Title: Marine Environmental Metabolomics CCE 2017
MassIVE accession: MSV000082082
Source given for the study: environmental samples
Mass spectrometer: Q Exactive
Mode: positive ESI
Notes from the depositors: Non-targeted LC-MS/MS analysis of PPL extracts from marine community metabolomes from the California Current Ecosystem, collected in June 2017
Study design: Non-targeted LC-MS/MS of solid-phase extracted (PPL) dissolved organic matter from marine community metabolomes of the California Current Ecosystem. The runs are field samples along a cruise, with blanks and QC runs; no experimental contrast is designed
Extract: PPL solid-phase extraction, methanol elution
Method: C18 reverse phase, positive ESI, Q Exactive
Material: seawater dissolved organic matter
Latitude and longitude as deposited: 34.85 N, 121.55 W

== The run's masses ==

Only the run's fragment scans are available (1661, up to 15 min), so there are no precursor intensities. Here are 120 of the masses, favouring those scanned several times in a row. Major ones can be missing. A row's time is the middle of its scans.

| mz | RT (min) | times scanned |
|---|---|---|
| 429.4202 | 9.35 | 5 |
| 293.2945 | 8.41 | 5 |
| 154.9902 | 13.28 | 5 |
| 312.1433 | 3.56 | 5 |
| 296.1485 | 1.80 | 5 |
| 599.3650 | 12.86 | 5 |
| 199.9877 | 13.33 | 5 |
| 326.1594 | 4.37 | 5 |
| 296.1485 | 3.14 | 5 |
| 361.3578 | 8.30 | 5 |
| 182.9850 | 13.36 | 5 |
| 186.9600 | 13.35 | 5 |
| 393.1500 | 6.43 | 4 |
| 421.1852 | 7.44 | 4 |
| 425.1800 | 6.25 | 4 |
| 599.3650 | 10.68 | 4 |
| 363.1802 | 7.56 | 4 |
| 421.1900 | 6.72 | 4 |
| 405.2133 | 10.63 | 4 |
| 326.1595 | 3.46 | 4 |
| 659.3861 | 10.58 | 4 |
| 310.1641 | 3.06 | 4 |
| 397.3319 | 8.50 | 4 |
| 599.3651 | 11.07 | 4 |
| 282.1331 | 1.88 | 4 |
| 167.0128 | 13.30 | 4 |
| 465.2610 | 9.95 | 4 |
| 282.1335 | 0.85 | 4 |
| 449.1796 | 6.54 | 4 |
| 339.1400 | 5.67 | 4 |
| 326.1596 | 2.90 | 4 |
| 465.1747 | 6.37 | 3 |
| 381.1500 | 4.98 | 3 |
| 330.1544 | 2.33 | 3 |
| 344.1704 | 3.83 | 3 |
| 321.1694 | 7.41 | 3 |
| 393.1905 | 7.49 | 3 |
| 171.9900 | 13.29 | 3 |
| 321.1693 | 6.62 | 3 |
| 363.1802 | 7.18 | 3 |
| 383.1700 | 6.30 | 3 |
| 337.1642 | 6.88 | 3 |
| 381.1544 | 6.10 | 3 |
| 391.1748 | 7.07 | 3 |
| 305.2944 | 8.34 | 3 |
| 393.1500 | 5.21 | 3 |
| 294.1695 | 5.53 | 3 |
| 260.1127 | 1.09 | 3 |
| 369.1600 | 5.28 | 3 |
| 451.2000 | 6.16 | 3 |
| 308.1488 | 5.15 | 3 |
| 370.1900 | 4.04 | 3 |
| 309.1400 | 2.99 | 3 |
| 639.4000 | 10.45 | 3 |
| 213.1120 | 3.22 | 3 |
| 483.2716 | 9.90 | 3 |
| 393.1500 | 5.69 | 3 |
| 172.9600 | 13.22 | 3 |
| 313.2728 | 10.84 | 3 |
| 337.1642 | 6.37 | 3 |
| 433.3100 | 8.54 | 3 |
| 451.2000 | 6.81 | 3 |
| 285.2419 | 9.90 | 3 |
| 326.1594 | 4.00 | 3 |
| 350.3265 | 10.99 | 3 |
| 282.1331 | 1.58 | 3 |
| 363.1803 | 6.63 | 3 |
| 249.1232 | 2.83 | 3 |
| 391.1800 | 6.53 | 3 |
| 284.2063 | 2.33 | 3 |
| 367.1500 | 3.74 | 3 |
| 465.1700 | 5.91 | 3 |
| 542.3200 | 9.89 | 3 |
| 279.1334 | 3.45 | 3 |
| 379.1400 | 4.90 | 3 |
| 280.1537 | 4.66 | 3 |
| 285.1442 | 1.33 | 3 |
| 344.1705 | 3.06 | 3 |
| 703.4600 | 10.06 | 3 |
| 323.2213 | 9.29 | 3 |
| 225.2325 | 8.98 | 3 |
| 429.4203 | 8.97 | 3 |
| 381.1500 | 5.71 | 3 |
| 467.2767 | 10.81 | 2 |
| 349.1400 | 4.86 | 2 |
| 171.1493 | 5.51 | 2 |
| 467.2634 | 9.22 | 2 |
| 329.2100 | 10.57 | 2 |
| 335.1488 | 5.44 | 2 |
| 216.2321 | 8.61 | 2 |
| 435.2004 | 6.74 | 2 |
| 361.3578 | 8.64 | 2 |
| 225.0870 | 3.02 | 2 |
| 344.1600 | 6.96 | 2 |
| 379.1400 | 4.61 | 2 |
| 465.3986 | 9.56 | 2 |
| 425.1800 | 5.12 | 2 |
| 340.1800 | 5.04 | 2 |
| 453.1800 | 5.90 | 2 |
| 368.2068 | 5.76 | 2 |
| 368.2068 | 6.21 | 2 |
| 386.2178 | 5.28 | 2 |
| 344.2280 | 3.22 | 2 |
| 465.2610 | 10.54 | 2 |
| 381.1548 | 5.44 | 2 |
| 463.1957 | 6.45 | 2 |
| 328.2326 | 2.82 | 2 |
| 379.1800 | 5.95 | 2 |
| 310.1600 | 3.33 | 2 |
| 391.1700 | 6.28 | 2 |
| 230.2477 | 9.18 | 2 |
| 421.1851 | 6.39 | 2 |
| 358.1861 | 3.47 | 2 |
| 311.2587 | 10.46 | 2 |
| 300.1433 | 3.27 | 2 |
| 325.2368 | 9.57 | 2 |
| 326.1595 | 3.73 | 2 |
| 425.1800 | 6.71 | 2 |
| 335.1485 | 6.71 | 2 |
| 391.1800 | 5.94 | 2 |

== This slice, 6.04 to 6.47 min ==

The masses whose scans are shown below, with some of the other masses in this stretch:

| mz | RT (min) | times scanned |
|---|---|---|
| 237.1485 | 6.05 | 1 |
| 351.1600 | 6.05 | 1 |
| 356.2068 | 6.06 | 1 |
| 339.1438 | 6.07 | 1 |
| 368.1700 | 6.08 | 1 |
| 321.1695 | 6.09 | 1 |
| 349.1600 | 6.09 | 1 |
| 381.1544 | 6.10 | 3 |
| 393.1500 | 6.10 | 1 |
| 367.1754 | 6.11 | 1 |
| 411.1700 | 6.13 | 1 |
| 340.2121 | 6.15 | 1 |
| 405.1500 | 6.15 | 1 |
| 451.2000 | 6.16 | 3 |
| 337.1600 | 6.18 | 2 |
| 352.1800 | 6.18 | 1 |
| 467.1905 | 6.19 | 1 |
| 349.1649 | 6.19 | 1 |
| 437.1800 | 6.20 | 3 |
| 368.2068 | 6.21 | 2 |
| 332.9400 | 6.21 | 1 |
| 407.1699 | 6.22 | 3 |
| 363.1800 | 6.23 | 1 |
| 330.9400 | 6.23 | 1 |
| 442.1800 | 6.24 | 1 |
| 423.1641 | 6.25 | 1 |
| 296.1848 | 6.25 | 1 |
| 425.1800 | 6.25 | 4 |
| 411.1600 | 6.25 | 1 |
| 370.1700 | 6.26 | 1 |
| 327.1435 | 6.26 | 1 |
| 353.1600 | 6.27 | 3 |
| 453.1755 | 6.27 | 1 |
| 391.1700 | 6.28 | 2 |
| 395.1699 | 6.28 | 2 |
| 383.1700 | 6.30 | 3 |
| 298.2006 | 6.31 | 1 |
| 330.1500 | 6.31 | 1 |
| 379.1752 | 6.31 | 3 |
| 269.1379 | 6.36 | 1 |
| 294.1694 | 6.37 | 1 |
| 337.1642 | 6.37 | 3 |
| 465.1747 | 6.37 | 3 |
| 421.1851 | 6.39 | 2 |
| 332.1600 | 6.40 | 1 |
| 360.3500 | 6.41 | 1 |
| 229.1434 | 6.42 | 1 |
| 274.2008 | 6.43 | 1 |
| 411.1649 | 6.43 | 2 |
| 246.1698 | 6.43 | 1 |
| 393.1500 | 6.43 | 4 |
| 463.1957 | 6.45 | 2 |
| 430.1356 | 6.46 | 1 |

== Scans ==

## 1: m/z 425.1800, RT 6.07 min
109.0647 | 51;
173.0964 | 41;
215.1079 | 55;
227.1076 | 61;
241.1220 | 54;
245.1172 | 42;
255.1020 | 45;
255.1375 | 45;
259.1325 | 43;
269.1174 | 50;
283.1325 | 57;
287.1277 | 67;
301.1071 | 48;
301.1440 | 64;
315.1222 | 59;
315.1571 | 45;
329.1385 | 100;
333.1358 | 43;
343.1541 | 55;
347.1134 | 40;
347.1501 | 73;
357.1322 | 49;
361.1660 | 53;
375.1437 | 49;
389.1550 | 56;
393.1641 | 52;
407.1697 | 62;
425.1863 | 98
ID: Likely formula C21H28O9 ([M+H]+, ion C21H29O9+).
Peak formulas, by exact mass: 109.0647 = C7H9O+; 173.0964 = C12H13O+; 227.1076 = C15H15O2+; 241.1220 = C16H17O2+; 245.1172 = C15H17O3+; 255.1375 = C17H19O2+; 259.1325 = C16H19O3+; 283.1325 = C18H19O3+; 287.1277 = C17H19O4+; 301.1440 = C18H21O4+; 315.1222 = C18H19O5+; 329.1385 = C19H21O5+; 343.1541 = C20H23O5+; 347.1134 = C18H19O7+; 347.1501 = C19H23O6+ (loss of C2H6O3); 357.1322 = C20H21O6+; 361.1660 = C20H25O6+ (loss of CH2O2 + H2O); 375.1437 = C20H23O7+; 407.1697 = C21H27O8+ (loss of H2O)

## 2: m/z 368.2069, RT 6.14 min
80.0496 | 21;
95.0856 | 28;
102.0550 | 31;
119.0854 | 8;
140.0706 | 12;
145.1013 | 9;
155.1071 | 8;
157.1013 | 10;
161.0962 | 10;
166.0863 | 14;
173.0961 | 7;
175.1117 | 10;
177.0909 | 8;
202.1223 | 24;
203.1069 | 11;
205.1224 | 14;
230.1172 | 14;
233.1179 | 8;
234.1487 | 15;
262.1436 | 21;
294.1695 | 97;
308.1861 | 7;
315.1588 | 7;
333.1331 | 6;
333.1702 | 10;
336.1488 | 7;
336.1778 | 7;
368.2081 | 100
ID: The ion is C19H30NO6+.
Peak formulas, by exact mass: 80.0496 = C5H6N+; 95.0856 = C7H11+; 102.0550 = C4H8NO2+; 119.0854 = C9H11+; 140.0706 = C7H10NO2+; 155.1071 = C9H15O2+; 161.0962 = C11H13O+; 166.0863 = C9H12NO2+; 173.0961 = C12H13O+; 175.1117 = C12H15O+; 177.0909 = C11H13O2+; 202.1223 = C13H16NO+; 203.1069 = C13H15O2+; 205.1224 = C13H17O2+; 233.1179 = C14H17O3+; 234.1487 = C14H20NO2+; 262.1436 = C15H20NO3+; 294.1695 = C16H24NO4+ (loss of C3H6O2); 308.1861 = C17H26NO4+ (loss of C2H4O2); 315.1588 = C19H23O4+ (loss of 2 H2O + NH3); 333.1702 = C19H25O5+ (loss of H2O + NH3); 368.2081 = C19H30NO6+ (precursor)

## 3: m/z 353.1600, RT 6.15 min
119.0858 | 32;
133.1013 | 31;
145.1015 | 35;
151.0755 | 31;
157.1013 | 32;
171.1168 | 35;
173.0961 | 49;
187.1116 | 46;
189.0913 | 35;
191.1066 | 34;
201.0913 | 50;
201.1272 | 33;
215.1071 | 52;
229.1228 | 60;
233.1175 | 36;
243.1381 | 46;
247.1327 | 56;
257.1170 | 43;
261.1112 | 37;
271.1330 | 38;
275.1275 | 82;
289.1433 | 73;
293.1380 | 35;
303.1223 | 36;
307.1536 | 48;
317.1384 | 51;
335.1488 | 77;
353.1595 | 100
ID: Likely formula C18H24O7 ([M+H]+, ion C18H25O7+).
Peak formulas, by exact mass: 119.0858 = C9H11+; 133.1013 = C10H13+; 151.0755 = C9H11O2+; 171.1168 = C13H15+; 173.0961 = C12H13O+; 187.1116 = C13H15O+; 189.0913 = C12H13O2+; 191.1066 = C12H15O2+; 201.0913 = C13H13O2+; 201.1272 = C14H17O+; 215.1071 = C14H15O2+; 229.1228 = C15H17O2+; 233.1175 = C14H17O3+; 243.1381 = C16H19O2+; 247.1327 = C15H19O3+; 257.1170 = C16H17O3+; 261.1112 = C15H17O4+ (loss of C3H8O3); 271.1330 = C17H19O3+; 275.1275 = C16H19O4+ (loss of C2H6O3); 289.1433 = C17H21O4+ (loss of CH2O2 + H2O); 293.1380 = C16H21O5+ (loss of C2H4O2); 303.1223 = C17H19O5+; 307.1536 = C17H23O5+ (loss of CH2O2); 317.1384 = C18H21O5+ (loss of 2 H2O); 335.1488 = C18H23O6+ (loss of H2O); 353.1595 = C18H25O7+ (precursor)

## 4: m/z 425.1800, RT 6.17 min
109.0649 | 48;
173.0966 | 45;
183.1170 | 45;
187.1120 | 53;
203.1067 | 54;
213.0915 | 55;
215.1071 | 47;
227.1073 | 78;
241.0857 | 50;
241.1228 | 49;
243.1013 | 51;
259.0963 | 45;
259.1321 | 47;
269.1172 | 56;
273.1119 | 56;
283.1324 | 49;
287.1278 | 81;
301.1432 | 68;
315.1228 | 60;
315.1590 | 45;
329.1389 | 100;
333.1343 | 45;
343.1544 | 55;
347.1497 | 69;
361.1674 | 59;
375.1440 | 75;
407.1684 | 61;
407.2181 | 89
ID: The ion is C21H29O9+.
Peak formulas, by exact mass: 109.0649 = C7H9O+; 173.0966 = C12H13O+; 183.1170 = C14H15+; 187.1120 = C13H15O+; 203.1067 = C13H15O2+; 213.0915 = C14H13O2+; 215.1071 = C14H15O2+; 227.1073 = C15H15O2+; 241.1228 = C16H17O2+; 243.1013 = C15H15O3+; 259.0963 = C15H15O4+; 259.1321 = C16H19O3+; 273.1119 = C16H17O4+; 283.1324 = C18H19O3+; 287.1278 = C17H19O4+; 301.1432 = C18H21O4+; 315.1228 = C18H19O5+; 315.1590 = C19H23O4+; 329.1389 = C19H21O5+; 333.1343 = C18H21O6+ (loss of C3H8O3); 343.1544 = C20H23O5+; 347.1497 = C19H23O6+ (loss of C2H6O3); 375.1440 = C20H23O7+

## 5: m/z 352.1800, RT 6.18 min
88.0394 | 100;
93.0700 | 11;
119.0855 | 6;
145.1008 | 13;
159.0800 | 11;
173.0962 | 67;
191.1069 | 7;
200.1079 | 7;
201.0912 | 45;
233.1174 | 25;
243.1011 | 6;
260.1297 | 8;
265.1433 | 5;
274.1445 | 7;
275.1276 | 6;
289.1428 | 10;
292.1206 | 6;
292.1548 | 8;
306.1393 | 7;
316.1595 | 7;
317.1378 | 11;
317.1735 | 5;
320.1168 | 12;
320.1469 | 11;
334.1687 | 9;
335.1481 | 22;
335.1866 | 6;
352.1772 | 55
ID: Likely calcium adduct ion: CaC17H30NO4+.

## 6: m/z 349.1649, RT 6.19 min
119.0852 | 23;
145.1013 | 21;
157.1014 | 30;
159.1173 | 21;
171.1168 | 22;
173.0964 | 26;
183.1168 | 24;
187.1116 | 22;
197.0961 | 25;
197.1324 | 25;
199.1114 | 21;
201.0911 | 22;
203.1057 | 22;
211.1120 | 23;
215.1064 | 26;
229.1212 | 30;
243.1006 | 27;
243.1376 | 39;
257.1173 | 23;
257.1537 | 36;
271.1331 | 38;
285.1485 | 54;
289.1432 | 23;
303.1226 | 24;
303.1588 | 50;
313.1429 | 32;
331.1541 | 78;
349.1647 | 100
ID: The ion is C19H25O6+.
Peak formulas, by exact mass: 119.0852 = C9H11+; 159.1173 = C12H15+; 171.1168 = C13H15+; 173.0964 = C12H13O+; 183.1168 = C14H15+; 187.1116 = C13H15O+; 197.0961 = C14H13O+; 197.1324 = C15H17+; 199.1114 = C14H15O+; 201.0911 = C13H13O2+; 211.1120 = C15H15O+; 215.1064 = C14H15O2+; 243.1376 = C16H19O2+; 257.1173 = C16H17O3+ (loss of C3H8O3); 257.1537 = C17H21O2+ (loss of C2H4O4); 271.1331 = C17H19O3+ (loss of C2H6O3); 285.1485 = C18H21O3+ (loss of CH2O2 + H2O); 289.1432 = C17H21O4+ (loss of C2H4O2); 303.1226 = C17H19O5+ (loss of C2H6O); 303.1588 = C18H23O4+ (loss of CH2O2); 313.1429 = C19H21O4+ (loss of 2 H2O); 331.1541 = C19H23O5+ (loss of H2O); 349.1647 = C19H25O6+ (precursor)

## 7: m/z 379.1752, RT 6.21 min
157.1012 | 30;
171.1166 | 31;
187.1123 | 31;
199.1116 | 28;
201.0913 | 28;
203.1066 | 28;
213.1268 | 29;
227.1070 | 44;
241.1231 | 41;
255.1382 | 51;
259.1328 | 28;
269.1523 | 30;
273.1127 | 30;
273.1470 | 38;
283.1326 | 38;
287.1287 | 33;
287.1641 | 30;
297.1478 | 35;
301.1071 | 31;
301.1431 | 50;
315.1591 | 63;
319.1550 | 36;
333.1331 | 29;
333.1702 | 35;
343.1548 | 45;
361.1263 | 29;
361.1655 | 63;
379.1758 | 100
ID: Likely formula C20H26O7 ([M+H]+, ion C20H27O7+).
Peak formulas, by exact mass: 171.1166 = C13H15+; 187.1123 = C13H15O+; 199.1116 = C14H15O+; 201.0913 = C13H13O2+; 203.1066 = C13H15O2+; 213.1268 = C15H17O+; 227.1070 = C15H15O2+; 241.1231 = C16H17O2+; 255.1382 = C17H19O2+; 259.1328 = C16H19O3+; 273.1127 = C16H17O4+; 283.1326 = C18H19O3+; 287.1287 = C17H19O4+ (loss of C3H8O3); 287.1641 = C18H23O3+ (loss of C2H4O4); 297.1478 = C19H21O3+; 301.1071 = C17H17O5+; 301.1431 = C18H21O4+ (loss of C2H6O3); 315.1591 = C19H23O4+ (loss of CH2O2 + H2O); 319.1550 = C18H23O5+ (loss of C2H4O2); 333.1331 = C18H21O6+ (loss of C2H6O); 333.1702 = C19H25O5+ (loss of CH2O2); 343.1548 = C20H23O5+ (loss of 2 H2O); 361.1655 = C20H25O6+ (loss of H2O); 379.1758 = C20H27O7+ (precursor)

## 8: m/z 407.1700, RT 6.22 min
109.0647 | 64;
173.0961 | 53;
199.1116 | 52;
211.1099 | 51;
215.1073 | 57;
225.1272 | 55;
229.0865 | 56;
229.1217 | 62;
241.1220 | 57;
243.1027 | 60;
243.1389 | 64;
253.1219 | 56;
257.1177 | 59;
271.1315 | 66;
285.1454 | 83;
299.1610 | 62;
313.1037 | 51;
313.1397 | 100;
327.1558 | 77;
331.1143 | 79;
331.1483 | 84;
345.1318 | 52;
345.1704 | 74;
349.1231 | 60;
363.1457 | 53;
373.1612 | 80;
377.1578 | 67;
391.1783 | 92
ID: The ion is C21H27O8+. A better scan would help confirm this.

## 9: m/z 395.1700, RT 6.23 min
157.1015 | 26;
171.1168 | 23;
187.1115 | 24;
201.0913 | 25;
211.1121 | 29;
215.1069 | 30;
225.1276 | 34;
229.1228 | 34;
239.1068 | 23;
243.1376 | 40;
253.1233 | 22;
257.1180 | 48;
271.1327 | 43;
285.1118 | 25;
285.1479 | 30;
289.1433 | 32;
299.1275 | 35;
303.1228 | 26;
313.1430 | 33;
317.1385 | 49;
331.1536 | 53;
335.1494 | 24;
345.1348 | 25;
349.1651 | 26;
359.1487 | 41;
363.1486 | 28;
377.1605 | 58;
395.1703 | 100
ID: Likely formula C20H26O8 ([M+H]+, ion C20H27O8+).
Peak formulas, by exact mass: 171.1168 = C13H15+; 187.1115 = C13H15O+; 201.0913 = C13H13O2+; 211.1121 = C15H15O+; 215.1069 = C14H15O2+; 225.1276 = C16H17O+; 229.1228 = C15H17O2+; 243.1376 = C16H19O2+; 253.1233 = C17H17O2+; 257.1180 = C16H17O3+; 271.1327 = C17H19O3+; 285.1118 = C17H17O4+; 285.1479 = C18H21O3+; 289.1433 = C17H21O4+; 299.1275 = C18H19O4+; 303.1228 = C17H19O5+ (loss of C3H8O3); 313.1430 = C19H21O4+; 317.1385 = C18H21O5+ (loss of C2H6O3); 331.1536 = C19H23O5+ (loss of CH2O2 + H2O); 335.1494 = C18H23O6+ (loss of C2H4O2); 349.1651 = C19H25O6+ (loss of CH2O2); 359.1487 = C20H23O6+ (loss of 2 H2O); 377.1605 = C20H25O7+ (loss of H2O); 395.1703 = C20H27O8+ (precursor)

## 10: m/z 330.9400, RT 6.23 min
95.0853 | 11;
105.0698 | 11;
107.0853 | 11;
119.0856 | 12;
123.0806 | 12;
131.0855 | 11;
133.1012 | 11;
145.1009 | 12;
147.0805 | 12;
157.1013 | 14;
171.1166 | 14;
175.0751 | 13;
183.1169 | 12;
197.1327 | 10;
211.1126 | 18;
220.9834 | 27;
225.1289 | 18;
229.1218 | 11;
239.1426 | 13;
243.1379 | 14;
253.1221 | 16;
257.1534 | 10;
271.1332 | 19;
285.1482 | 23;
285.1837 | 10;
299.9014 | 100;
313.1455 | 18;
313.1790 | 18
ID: Small ions: 123.0806 C8H11O+, 119.0856 C9H11+, 107.0853 C8H11+, 105.0698 C8H9+, 95.0853 C7H11+. Formula: undetermined. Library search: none.

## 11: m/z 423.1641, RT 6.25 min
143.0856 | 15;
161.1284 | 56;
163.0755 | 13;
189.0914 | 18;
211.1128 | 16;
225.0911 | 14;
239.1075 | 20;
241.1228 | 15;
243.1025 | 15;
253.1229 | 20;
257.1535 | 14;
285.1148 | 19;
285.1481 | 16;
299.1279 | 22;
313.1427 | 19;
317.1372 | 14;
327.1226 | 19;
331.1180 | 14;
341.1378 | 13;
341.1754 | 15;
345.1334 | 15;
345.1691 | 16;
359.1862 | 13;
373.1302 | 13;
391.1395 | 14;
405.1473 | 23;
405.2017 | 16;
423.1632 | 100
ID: Best ion formula, uncertain: C21H27O9+.
Peak formulas, by exact mass: 143.0856 = C11H11+; 163.0755 = C10H11O2+; 189.0914 = C12H13O2+; 225.0911 = C15H13O2+; 239.1075 = C16H15O2+; 241.1228 = C16H17O2+; 243.1025 = C15H15O3+; 253.1229 = C17H17O2+; 257.1535 = C17H21O2+; 285.1481 = C18H21O3+; 299.1279 = C18H19O4+; 313.1427 = C19H21O4+; 317.1372 = C18H21O5+; 327.1226 = C19H19O5+; 331.1180 = C18H19O6+ (loss of C3H8O3); 341.1378 = C20H21O5+; 345.1334 = C19H21O6+ (loss of C2H6O3); 345.1691 = C20H25O5+ (loss of CH2O4); 391.1395 = C20H23O8+ (loss of CH4O); 423.1632 = C21H27O9+ (precursor)

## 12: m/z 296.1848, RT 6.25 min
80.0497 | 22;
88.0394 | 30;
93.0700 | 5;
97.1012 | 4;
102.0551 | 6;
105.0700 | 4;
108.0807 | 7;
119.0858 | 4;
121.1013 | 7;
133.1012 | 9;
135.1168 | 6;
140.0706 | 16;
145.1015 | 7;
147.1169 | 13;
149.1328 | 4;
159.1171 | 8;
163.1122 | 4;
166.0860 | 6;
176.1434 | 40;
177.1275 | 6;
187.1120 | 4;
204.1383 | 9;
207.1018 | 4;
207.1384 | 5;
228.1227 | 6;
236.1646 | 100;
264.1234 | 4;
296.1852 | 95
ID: Likely formula C16H25NO4 ([M+H]+, ion C16H26NO4+).
Possible structures for C16H25NO4 [M+H]+ (probability): CCC=CC=C(C)C1CNC(C(=O)OC)C1CC(=O)OC (in silico): 0.14; none of these: 0.86
Peak formulas, by exact mass: 80.0497 = C5H6N+; 88.0394 = C3H6NO2+; 93.0700 = C7H9+; 102.0551 = C4H8NO2+; 108.0807 = C7H10N+; 121.1013 = C9H13+; 133.1012 = C10H13+; 135.1168 = C10H15+; 140.0706 = C7H10NO2+; 147.1169 = C11H15+; 149.1328 = C11H17+; 159.1171 = C12H15+; 166.0860 = C9H12NO2+; 176.1434 = C12H18N+; 177.1275 = C12H17O+; 187.1120 = C13H15O+; 204.1383 = C13H18NO+ (loss of C3H8O3); 207.1018 = C12H15O3+ (loss of C4H11NO); 207.1384 = C13H19O2+ (loss of C3H7NO2); 228.1227 = C11H18NO4+ (loss of C5H8); 236.1646 = C14H22NO2+ (loss of C2H4O2); 296.1852 = C16H26NO4+ (precursor)

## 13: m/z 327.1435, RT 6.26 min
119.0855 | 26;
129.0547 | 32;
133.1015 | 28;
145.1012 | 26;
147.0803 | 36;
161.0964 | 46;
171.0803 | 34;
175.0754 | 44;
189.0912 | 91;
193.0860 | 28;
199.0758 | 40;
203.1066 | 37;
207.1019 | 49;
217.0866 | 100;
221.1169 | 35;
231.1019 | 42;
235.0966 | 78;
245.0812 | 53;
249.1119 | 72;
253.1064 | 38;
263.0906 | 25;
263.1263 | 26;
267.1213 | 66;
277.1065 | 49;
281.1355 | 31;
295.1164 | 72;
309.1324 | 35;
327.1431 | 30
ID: Likely formula C16H22O7 ([M+H]+, ion C16H23O7+).
Peak formulas, by exact mass: 119.0855 = C9H11+; 129.0547 = C6H9O3+; 133.1015 = C10H13+; 147.0803 = C10H11O+; 161.0964 = C11H13O+; 171.0803 = C12H11O+; 175.0754 = C11H11O2+; 189.0912 = C12H13O2+; 193.0860 = C11H13O3+; 199.0758 = C13H11O2+; 203.1066 = C13H15O2+; 207.1019 = C12H15O3+; 217.0866 = C13H13O3+; 221.1169 = C13H17O3+; 231.1019 = C14H15O3+; 235.0966 = C13H15O4+ (loss of C3H8O3); 245.0812 = C14H13O4+; 249.1119 = C14H17O4+ (loss of C2H6O3); 253.1064 = C13H17O5+ (loss of C3H6O2); 263.0906 = C14H15O5+; 277.1065 = C15H17O5+; 309.1324 = C16H21O6+ (loss of H2O); 327.1431 = C16H23O7+ (precursor)

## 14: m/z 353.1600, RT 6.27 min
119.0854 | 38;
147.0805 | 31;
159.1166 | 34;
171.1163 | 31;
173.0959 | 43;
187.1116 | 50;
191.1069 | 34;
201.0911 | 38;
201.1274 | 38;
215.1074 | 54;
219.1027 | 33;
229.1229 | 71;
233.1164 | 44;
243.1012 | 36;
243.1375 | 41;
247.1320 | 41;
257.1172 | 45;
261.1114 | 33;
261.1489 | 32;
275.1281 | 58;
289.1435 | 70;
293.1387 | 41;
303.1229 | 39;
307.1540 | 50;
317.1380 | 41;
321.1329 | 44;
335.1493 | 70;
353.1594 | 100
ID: Likely formula C18H24O7 ([M+H]+, ion C18H25O7+).
Peak formulas, by exact mass: 119.0854 = C9H11+; 147.0805 = C10H11O+; 159.1166 = C12H15+; 171.1163 = C13H15+; 173.0959 = C12H13O+; 187.1116 = C13H15O+; 191.1069 = C12H15O2+; 201.0911 = C13H13O2+; 201.1274 = C14H17O+; 215.1074 = C14H15O2+; 229.1229 = C15H17O2+; 233.1164 = C14H17O3+; 243.1012 = C15H15O3+; 243.1375 = C16H19O2+; 247.1320 = C15H19O3+; 257.1172 = C16H17O3+; 261.1114 = C15H17O4+ (loss of C3H8O3); 261.1489 = C16H21O3+ (loss of C2H4O4); 275.1281 = C16H19O4+ (loss of C2H6O3); 289.1435 = C17H21O4+ (loss of CH2O2 + H2O); 293.1387 = C16H21O5+ (loss of C2H4O2); 303.1229 = C17H19O5+; 307.1540 = C17H23O5+ (loss of CH2O2); 317.1380 = C18H21O5+ (loss of 2 H2O); 321.1329 = C17H21O6+ (loss of CH4O); 335.1493 = C18H23O6+ (loss of H2O); 353.1594 = C18H25O7+ (precursor)

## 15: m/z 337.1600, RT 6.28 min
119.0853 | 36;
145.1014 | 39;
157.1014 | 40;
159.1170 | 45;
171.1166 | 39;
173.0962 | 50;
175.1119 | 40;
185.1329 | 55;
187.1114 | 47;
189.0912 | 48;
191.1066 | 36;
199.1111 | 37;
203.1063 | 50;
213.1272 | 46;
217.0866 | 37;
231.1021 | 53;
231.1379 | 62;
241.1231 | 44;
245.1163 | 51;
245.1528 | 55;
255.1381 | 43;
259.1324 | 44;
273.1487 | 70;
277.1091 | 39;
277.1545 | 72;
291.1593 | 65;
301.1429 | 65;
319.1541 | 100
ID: Likely calcium adduct ion: CaC13H31NO4S+.

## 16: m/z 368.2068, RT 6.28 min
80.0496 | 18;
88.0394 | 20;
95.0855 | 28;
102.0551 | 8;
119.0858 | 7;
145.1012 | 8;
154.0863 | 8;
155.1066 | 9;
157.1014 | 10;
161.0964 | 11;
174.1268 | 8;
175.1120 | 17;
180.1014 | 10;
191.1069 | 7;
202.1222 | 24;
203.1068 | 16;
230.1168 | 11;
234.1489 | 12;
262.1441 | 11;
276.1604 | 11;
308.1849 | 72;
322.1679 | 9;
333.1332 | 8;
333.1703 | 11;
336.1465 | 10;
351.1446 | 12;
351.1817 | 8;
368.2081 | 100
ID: Likely formula C19H29NO6 ([M+H]+, ion C19H30NO6+).
Peak formulas, by exact mass: 80.0496 = C5H6N+; 88.0394 = C3H6NO2+; 95.0855 = C7H11+; 102.0551 = C4H8NO2+; 119.0858 = C9H11+; 154.0863 = C8H12NO2+; 155.1066 = C9H15O2+; 161.0964 = C11H13O+; 174.1268 = C12H16N+; 175.1120 = C12H15O+; 180.1014 = C10H14NO2+; 191.1069 = C12H15O2+; 202.1222 = C13H16NO+; 203.1068 = C13H15O2+; 234.1489 = C14H20NO2+; 262.1441 = C15H20NO3+; 276.1604 = C16H22NO3+ (loss of C3H8O3); 308.1849 = C17H26NO4+ (loss of C2H4O2); 333.1703 = C19H25O5+ (loss of H2O + NH3); 368.2081 = C19H30NO6+ (precursor)

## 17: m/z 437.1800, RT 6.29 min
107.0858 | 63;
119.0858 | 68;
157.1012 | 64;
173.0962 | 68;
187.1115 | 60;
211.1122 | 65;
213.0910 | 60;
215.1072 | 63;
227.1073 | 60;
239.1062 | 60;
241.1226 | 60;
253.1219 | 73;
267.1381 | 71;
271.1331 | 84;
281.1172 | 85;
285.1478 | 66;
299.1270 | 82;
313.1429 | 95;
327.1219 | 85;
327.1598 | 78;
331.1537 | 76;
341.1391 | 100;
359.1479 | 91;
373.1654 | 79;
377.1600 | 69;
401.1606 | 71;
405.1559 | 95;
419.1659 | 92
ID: Likely formula C22H28O9 ([M+H]+, ion C22H29O9+).
Peak formulas, by exact mass: 107.0858 = C8H11+; 119.0858 = C9H11+; 173.0962 = C12H13O+; 187.1115 = C13H15O+; 211.1122 = C15H15O+; 213.0910 = C14H13O2+; 215.1072 = C14H15O2+; 227.1073 = C15H15O2+; 239.1062 = C16H15O2+; 241.1226 = C16H17O2+; 253.1219 = C17H17O2+; 267.1381 = C18H19O2+; 271.1331 = C17H19O3+; 285.1478 = C18H21O3+; 299.1270 = C18H19O4+; 313.1429 = C19H21O4+; 327.1219 = C19H19O5+; 327.1598 = C20H23O4+; 331.1537 = C19H23O5+; 341.1391 = C20H21O5+; 359.1479 = C20H23O6+ (loss of C2H6O3); 373.1654 = C21H25O6+ (loss of CH2O2 + H2O); 377.1600 = C20H25O7+ (loss of C2H4O2); 401.1606 = C22H25O7+ (loss of 2 H2O); 405.1559 = C21H25O8+ (loss of CH4O)

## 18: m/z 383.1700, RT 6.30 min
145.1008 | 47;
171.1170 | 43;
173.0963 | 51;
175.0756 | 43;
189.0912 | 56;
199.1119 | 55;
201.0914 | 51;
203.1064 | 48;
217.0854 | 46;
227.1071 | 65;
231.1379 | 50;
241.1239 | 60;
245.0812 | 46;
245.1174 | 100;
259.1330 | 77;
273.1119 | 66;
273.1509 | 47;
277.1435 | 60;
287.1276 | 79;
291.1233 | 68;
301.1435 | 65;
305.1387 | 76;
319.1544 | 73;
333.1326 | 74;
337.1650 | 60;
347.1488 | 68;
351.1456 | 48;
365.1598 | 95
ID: Likely formula C19H26O8 ([M+H]+, ion C19H27O8+).
Peak formulas, by exact mass: 171.1170 = C13H15+; 173.0963 = C12H13O+; 175.0756 = C11H11O2+; 189.0912 = C12H13O2+; 199.1119 = C14H15O+; 201.0914 = C13H13O2+; 203.1064 = C13H15O2+; 217.0854 = C13H13O3+; 231.1379 = C15H19O2+; 245.1174 = C15H17O3+; 259.1330 = C16H19O3+; 273.1119 = C16H17O4+; 277.1435 = C16H21O4+; 287.1276 = C17H19O4+; 291.1233 = C16H19O5+ (loss of C3H8O3); 301.1435 = C18H21O4+; 305.1387 = C17H21O5+ (loss of C2H6O3); 319.1544 = C18H23O5+ (loss of CH2O2 + H2O); 333.1326 = C18H21O6+; 337.1650 = C18H25O6+ (loss of CH2O2); 347.1488 = C19H23O6+ (loss of 2 H2O); 365.1598 = C19H25O7+ (loss of H2O)

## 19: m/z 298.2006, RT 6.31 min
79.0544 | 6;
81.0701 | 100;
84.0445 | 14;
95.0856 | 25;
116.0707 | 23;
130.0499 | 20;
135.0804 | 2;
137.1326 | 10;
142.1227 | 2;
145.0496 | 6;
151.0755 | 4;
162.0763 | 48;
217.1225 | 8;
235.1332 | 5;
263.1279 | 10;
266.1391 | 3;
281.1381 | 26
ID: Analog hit: N-geranyl-L-glutamic acid | CC(C)=CCCC(C)=CC[NH2+]C(CCC(=O)O)C(=O)O | [M]+ | delta +14.0157 | +CH2. 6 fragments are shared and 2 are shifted. That gives C16H28NO4+. Suggests one more CH2 (methylated form or homolog). Treat the relationship as a lead only.
Peak formulas, by exact mass: 79.0544 = C6H7+; 81.0701 = C6H9+; 84.0445 = C4H6NO+; 95.0856 = C7H11+; 116.0707 = C5H10NO2+; 130.0499 = C5H8NO3+; 137.1326 = C10H17+; 162.0763 = C6H12NO4+

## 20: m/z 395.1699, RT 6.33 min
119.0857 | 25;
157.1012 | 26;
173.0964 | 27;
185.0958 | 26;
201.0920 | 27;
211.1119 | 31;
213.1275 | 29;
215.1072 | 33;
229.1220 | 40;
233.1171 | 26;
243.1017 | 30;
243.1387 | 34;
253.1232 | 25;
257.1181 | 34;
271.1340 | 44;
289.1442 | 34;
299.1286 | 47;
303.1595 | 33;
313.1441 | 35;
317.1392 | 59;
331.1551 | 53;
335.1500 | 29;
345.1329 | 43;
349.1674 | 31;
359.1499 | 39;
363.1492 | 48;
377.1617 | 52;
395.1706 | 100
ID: Likely formula C20H26O8 ([M+H]+, ion C20H27O8+).
Peak formulas, by exact mass: 119.0857 = C9H11+; 173.0964 = C12H13O+; 185.0958 = C13H13O+; 201.0920 = C13H13O2+; 211.1119 = C15H15O+; 213.1275 = C15H17O+; 215.1072 = C14H15O2+; 229.1220 = C15H17O2+; 233.1171 = C14H17O3+; 243.1017 = C15H15O3+; 243.1387 = C16H19O2+; 253.1232 = C17H17O2+; 257.1181 = C16H17O3+; 289.1442 = C17H21O4+; 299.1286 = C18H19O4+; 303.1595 = C18H23O4+ (loss of C2H4O4); 313.1441 = C19H21O4+; 317.1392 = C18H21O5+ (loss of C2H6O3); 331.1551 = C19H23O5+ (loss of CH2O2 + H2O); 335.1500 = C18H23O6+ (loss of C2H4O2); 345.1329 = C19H21O6+; 359.1499 = C20H23O6+ (loss of 2 H2O); 395.1706 = C20H27O8+ (precursor)

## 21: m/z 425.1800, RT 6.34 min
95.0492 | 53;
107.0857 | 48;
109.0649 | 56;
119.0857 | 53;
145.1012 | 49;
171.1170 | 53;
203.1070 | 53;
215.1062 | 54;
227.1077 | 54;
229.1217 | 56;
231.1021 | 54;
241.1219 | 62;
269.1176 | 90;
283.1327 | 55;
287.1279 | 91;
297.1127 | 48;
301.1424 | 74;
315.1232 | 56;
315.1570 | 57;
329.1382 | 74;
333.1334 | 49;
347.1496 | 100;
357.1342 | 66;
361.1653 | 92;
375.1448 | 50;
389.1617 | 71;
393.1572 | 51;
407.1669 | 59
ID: Likely formula C21H28O9 ([M+H]+, ion C21H29O9+).
Peak formulas, by exact mass: 95.0492 = C6H7O+; 107.0857 = C8H11+; 109.0649 = C7H9O+; 119.0857 = C9H11+; 171.1170 = C13H15+; 203.1070 = C13H15O2+; 215.1062 = C14H15O2+; 227.1077 = C15H15O2+; 229.1217 = C15H17O2+; 231.1021 = C14H15O3+; 241.1219 = C16H17O2+; 283.1327 = C18H19O3+; 287.1279 = C17H19O4+; 297.1127 = C18H17O4+; 301.1424 = C18H21O4+; 315.1232 = C18H19O5+; 329.1382 = C19H21O5+; 333.1334 = C18H21O6+ (loss of C3H8O3); 347.1496 = C19H23O6+ (loss of C2H6O3); 357.1342 = C20H21O6+; 361.1653 = C20H25O6+ (loss of CH2O2 + H2O); 375.1448 = C20H23O7+

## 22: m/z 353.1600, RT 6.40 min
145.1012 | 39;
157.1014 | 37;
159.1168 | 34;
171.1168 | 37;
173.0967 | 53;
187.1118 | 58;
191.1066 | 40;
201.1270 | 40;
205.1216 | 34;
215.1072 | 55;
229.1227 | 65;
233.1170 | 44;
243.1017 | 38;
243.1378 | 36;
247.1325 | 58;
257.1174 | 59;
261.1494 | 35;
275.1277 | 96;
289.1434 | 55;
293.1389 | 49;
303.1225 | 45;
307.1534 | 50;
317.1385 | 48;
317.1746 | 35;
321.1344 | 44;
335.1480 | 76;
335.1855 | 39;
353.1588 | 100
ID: Likely formula C18H24O7 ([M+H]+, ion C18H25O7+).
Peak formulas, by exact mass: 159.1168 = C12H15+; 171.1168 = C13H15+; 173.0967 = C12H13O+; 187.1118 = C13H15O+; 191.1066 = C12H15O2+; 201.1270 = C14H17O+; 205.1216 = C13H17O2+; 215.1072 = C14H15O2+; 229.1227 = C15H17O2+; 233.1170 = C14H17O3+; 243.1017 = C15H15O3+; 243.1378 = C16H19O2+; 247.1325 = C15H19O3+; 257.1174 = C16H17O3+; 261.1494 = C16H21O3+ (loss of C2H4O4); 275.1277 = C16H19O4+ (loss of C2H6O3); 289.1434 = C17H21O4+ (loss of CH2O2 + H2O); 293.1389 = C16H21O5+ (loss of C2H4O2); 303.1225 = C17H19O5+; 307.1534 = C17H23O5+ (loss of CH2O2); 317.1385 = C18H21O5+ (loss of 2 H2O); 321.1344 = C17H21O6+ (loss of CH4O); 335.1480 = C18H23O6+ (loss of H2O); 353.1588 = C18H25O7+ (precursor)

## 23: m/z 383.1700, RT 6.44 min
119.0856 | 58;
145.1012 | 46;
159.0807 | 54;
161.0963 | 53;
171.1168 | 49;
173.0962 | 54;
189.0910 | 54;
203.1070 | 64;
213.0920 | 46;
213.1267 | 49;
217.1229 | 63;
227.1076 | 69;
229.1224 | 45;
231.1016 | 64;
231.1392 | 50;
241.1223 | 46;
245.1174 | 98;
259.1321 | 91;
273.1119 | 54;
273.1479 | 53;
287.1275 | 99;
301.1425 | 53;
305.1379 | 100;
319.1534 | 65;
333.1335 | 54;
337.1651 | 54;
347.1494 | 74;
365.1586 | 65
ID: Likely formula C19H26O8 ([M+H]+, ion C19H27O8+).
Peak formulas, by exact mass: 119.0856 = C9H11+; 159.0807 = C11H11O+; 161.0963 = C11H13O+; 171.1168 = C13H15+; 173.0962 = C12H13O+; 189.0910 = C12H13O2+; 203.1070 = C13H15O2+; 213.1267 = C15H17O+; 217.1229 = C14H17O2+; 229.1224 = C15H17O2+; 231.1016 = C14H15O3+; 241.1223 = C16H17O2+; 245.1174 = C15H17O3+; 259.1321 = C16H19O3+; 273.1119 = C16H17O4+; 273.1479 = C17H21O3+; 287.1275 = C17H19O4+; 301.1425 = C18H21O4+; 305.1379 = C17H21O5+ (loss of C2H6O3); 319.1534 = C18H23O5+ (loss of CH2O2 + H2O); 333.1335 = C18H21O6+; 337.1651 = C18H25O6+ (loss of CH2O2); 347.1494 = C19H23O6+ (loss of 2 H2O); 365.1586 = C19H25O7+ (loss of H2O)

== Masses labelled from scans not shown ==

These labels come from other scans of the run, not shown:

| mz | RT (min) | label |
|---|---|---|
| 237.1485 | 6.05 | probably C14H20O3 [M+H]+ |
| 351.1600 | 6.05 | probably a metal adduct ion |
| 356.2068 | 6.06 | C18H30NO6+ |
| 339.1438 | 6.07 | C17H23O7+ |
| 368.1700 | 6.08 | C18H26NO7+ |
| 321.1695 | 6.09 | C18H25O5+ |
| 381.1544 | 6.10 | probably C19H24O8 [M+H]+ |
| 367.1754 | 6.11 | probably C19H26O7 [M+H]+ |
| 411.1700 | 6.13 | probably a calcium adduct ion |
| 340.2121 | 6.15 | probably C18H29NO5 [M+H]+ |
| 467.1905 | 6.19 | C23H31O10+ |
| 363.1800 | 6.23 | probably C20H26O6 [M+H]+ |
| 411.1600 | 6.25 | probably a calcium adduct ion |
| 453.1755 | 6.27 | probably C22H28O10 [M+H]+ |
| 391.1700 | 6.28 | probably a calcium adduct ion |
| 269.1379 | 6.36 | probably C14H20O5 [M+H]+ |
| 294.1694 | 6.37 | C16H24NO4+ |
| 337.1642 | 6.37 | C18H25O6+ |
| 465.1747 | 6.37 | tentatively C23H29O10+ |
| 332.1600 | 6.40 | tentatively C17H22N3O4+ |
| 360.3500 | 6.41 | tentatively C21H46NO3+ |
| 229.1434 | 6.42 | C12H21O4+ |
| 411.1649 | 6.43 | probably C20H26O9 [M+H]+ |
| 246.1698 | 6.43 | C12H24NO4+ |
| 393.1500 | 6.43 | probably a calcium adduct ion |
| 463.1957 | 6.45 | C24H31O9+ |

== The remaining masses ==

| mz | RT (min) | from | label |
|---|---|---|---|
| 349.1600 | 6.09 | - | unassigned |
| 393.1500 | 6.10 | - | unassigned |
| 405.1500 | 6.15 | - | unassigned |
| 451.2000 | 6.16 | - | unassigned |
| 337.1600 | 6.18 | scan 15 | probably a calcium adduct ion |
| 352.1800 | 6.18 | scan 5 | probably a calcium adduct ion |
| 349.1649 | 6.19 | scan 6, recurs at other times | C19H25O6+ (perhaps background, or a peak's tail) |
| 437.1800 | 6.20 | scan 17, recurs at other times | probably C22H28O9 [M+H]+ (perhaps background, or a peak's tail) |
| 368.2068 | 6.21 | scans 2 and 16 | probably C19H29NO6 [M+H]+ |
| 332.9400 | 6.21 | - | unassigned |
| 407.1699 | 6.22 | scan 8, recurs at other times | probably C21H27O8+ (perhaps background, or a peak's tail) |
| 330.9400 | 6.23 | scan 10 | unassigned |
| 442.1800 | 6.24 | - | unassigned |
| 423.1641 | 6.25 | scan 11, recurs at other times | tentatively C21H27O9+ (perhaps background, or a peak's tail) |
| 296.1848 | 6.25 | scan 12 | probably C16H25NO4 [M+H]+ |
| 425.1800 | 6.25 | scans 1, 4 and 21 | probably C21H28O9 [M+H]+ |
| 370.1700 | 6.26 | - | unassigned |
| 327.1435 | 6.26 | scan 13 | probably C16H22O7 [M+H]+ |
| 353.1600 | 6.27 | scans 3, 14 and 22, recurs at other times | probably C18H24O7 [M+H]+ (perhaps background, or a peak's tail) |
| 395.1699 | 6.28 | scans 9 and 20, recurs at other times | probably C20H26O8 [M+H]+ (perhaps background, or a peak's tail) |
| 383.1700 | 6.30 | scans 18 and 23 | probably C19H26O8 [M+H]+ |
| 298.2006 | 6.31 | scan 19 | C16H28NO4+ |
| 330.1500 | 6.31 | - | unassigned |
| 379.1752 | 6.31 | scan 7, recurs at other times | probably C20H26O7 [M+H]+ (perhaps background, or a peak's tail) |
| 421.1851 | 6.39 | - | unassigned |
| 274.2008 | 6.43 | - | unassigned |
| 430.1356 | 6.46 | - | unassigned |